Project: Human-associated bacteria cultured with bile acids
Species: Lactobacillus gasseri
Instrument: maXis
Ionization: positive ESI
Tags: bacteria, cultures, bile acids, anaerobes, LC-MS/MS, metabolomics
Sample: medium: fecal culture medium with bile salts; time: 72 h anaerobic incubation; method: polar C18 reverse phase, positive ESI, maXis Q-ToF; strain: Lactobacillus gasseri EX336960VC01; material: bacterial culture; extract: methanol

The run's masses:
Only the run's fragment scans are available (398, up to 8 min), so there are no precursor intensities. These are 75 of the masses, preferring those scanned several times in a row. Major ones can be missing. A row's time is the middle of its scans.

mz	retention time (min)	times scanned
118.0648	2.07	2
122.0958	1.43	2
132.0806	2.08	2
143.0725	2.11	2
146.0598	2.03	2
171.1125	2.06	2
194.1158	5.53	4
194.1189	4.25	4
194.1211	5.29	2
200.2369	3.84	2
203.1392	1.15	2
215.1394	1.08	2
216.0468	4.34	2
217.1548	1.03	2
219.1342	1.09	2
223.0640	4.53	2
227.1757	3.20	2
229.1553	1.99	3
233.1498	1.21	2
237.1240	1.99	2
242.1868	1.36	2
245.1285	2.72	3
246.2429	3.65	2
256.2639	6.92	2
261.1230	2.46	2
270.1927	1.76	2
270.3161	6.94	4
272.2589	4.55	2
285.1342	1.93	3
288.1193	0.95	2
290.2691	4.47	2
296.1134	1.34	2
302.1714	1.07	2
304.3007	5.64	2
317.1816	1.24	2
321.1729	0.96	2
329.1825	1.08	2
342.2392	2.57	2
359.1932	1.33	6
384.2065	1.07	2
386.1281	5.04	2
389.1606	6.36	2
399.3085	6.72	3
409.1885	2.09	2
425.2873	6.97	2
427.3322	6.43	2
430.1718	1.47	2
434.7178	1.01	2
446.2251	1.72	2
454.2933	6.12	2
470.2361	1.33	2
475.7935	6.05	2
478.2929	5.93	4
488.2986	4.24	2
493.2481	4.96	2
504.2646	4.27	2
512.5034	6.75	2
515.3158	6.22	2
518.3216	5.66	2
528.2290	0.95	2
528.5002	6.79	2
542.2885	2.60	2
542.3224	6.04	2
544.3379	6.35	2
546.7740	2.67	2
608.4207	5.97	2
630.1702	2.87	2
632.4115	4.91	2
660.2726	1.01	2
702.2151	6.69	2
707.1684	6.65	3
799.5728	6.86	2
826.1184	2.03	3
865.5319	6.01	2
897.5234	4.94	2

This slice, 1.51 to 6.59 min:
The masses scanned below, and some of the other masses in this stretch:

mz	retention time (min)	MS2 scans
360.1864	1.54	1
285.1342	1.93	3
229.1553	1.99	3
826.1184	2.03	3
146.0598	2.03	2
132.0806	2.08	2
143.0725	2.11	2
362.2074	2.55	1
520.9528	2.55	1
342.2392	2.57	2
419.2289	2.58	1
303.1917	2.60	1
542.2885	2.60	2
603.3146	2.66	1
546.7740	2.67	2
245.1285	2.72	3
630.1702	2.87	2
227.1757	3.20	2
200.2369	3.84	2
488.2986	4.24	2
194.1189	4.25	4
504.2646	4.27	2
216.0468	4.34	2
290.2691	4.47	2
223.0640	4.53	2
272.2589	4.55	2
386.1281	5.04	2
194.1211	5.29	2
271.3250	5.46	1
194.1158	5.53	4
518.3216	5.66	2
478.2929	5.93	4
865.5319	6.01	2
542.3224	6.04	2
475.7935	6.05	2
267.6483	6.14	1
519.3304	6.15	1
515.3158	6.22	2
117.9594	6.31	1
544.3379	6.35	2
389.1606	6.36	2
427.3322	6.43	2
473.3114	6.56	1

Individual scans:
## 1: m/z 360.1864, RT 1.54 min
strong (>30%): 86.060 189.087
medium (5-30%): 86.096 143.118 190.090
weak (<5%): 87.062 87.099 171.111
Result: Fragments with one fitting formula: 143.118 C7H15N2O+, 86.096 C5H12N+, 86.060 C4H8NO+. Commonly read as 86.096 (leucine or isoleucine immonium), though other structures fit. No confident formula. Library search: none.

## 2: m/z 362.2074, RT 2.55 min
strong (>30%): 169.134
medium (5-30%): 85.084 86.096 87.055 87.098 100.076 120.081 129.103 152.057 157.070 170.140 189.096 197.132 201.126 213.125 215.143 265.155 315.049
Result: C19H28N3O4+; most likely C19H27N3O4 as [M+H]+. No structure assigned.
Peak assignments: 86.096 C5H12N+ | 87.055 C3H7N2O+ | 100.076 C5H10NO+ | 120.081 C8H10N+ | 169.134 C9H17N2O+ | 197.132 C15H17+ | 213.125 C13H15N3+• | 215.143 C15H19O+ | 265.155 C14H21N2O3+ loss of C5H7NO

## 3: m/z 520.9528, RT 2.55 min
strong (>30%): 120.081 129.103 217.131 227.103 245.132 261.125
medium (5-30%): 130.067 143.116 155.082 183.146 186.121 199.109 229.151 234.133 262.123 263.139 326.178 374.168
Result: Fragments with one fitting formula: 129.103 C6H13N2O+, 120.081 C8H10N+. Commonly read as 120.081 (phenylalanine immonium), though other structures fit. No confident formula. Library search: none.

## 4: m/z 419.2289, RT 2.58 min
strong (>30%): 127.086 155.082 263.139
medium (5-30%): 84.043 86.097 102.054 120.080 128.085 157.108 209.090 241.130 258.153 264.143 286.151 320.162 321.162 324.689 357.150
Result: Ion formula probably C21H31N4O5+.
Peak assignments: 86.097 C5H12N+ | 102.054 C4H8NO2+ | 120.080 C8H10N+ | 127.086 C6H11N2O+ | 157.108 C6H13N4O+ | 241.130 C10H17N4O3+ | 263.139 C14H19N2O3+ | 286.151 C13H22N2O5+•

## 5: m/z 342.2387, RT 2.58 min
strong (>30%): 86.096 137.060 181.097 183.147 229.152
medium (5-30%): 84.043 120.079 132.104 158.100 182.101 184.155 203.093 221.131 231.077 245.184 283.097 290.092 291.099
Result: Ion formula probably C17H32N3O4+. Much of the strong signal is not assigned to this ion.

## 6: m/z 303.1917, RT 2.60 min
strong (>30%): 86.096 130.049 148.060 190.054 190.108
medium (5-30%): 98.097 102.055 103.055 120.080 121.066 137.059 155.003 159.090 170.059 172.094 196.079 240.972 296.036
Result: C14H27N2O5+; most likely C14H26N2O5 as [M+H]+. No structure assigned.
Peak assignments: 86.096 C5H12N+ | 98.097 C6H12N+ | 102.055 C4H8NO2+ | 120.080 C8H10N+ | 130.049 C5H8NO3+ | 137.059 C8H9O2+ | 148.060 C5H10NO4+ | 159.090 C10H11N2+
Structure candidates for C14H26N2O5 [M+H]+, most likely first: NC(=O)CCC(NC(=O)CCCCCCCCO)C(=O)O (in silico): 0.11 | none of these: 0.89

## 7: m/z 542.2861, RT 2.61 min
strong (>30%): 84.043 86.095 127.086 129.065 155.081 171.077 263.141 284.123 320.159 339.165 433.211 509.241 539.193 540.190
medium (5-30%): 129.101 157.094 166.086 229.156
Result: Fragments with one fitting formula: 129.065 C5H9N2O2+, 84.043 C4H6NO+. Commonly read as 84.043 (glutamate or glutamine fragment), though other structures fit. No confident formula. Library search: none.

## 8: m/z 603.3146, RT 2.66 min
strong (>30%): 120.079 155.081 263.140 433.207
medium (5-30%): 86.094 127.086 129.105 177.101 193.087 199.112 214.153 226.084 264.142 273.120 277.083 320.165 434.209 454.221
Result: C29H43N6O8+; most likely C29H42N6O8 as [M+H]+. No structure assigned. A better scan would help confirm this.
Peak assignments: 127.086 C6H11N2O+ | 155.081 C7H11N2O2+ | 193.087 C14H11N+• | 199.112 C14H15O+ | 263.140 C14H19N2O3+ | 277.083 C14H9N6O+ | 320.165 C21H22NO2+ | 433.207 C21H29N4O6+

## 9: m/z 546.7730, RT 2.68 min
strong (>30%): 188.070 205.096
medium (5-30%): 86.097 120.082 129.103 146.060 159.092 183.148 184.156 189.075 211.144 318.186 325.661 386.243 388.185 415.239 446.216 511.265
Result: Fragments with one fitting formula: 129.103 C6H13N2O+, 86.097 C5H12N+. Commonly read as 86.097 (leucine or isoleucine immonium), though other structures fit. No confident formula. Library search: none.

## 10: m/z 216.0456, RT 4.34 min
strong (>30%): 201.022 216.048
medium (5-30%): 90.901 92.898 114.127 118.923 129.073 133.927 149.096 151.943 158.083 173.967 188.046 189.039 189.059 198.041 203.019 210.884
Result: No confident formula. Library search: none.

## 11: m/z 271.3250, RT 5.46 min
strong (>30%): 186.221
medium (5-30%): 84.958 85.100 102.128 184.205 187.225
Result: No confident formula. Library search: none.

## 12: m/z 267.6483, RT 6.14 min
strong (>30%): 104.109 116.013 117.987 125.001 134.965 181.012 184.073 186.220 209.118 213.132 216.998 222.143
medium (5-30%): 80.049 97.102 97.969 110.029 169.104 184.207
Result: No confident formula. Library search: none.

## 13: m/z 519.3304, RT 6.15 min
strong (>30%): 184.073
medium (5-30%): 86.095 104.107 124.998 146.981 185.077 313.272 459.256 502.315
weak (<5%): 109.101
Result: Ion formula probably C26H49NO7P+. The selected precursor is its M+1 isotope peak.

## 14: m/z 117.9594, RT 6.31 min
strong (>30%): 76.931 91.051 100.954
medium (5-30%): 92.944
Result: Reads as inorganic or metal-containing ion.

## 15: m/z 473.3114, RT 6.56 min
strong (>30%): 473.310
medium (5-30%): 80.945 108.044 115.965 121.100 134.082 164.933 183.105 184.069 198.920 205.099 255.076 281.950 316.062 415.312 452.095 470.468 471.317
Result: Fragments with one fitting formula: 134.082 C5H12NO3+, 121.100 C9H13+. No confident formula. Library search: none.

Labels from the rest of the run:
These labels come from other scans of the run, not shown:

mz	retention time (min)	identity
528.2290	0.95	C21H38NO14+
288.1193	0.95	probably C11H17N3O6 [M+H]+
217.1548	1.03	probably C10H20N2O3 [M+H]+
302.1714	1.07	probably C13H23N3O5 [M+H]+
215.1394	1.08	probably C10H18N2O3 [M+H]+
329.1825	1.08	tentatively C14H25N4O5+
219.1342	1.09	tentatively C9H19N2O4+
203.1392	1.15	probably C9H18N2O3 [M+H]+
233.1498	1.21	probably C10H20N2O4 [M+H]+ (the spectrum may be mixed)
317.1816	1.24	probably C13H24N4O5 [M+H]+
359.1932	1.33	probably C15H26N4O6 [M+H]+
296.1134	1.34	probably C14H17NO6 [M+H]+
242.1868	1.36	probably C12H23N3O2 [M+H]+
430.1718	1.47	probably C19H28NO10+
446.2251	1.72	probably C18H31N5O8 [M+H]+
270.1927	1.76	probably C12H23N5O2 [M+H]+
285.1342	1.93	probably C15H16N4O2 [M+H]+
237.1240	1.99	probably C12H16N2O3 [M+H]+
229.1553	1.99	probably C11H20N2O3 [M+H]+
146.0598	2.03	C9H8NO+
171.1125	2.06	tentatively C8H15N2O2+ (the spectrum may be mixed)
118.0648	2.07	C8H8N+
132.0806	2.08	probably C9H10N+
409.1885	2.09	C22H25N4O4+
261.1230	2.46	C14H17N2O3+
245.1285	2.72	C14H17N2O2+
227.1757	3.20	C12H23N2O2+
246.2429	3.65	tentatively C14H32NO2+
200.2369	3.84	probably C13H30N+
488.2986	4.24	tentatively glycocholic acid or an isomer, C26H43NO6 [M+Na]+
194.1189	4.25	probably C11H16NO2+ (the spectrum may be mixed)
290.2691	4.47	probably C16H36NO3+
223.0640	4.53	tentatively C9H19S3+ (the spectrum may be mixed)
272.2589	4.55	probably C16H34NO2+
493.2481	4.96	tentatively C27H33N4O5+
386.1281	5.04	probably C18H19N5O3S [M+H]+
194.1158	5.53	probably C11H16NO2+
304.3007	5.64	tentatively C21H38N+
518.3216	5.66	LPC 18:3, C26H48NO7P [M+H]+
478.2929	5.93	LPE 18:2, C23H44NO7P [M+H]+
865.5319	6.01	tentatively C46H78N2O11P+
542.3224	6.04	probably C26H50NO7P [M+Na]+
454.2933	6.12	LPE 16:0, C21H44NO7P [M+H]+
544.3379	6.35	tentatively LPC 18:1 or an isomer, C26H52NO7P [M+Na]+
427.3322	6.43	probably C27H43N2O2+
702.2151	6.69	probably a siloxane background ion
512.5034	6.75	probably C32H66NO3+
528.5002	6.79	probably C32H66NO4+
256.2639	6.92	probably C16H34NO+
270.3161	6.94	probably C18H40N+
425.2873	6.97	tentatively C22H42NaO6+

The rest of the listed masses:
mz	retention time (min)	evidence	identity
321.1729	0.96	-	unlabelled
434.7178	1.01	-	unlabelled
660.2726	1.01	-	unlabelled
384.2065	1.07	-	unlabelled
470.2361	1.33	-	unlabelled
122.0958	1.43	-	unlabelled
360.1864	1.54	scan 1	unlabelled
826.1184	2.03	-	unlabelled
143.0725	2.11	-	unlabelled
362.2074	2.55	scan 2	probably C19H27N3O4 [M+H]+
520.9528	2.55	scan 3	unlabelled
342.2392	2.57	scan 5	tentatively C17H32N3O4+ (the spectrum may be mixed)
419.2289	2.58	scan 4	tentatively C21H31N4O5+
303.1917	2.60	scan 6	probably C14H26N2O5 [M+H]+
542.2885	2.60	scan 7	unlabelled
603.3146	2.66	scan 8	probably C29H42N6O8 [M+H]+
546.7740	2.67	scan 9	unlabelled
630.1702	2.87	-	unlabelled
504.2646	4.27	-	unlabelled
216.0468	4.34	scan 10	unlabelled
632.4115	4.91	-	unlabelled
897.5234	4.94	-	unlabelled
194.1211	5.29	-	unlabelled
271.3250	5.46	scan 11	unlabelled
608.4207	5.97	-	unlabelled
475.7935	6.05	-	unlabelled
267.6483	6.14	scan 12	unlabelled
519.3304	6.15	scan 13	perhaps an isotope peak of C26H49NO7P+
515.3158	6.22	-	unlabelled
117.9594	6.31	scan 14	probably an inorganic or metal-containing ion
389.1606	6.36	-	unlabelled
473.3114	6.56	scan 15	unlabelled
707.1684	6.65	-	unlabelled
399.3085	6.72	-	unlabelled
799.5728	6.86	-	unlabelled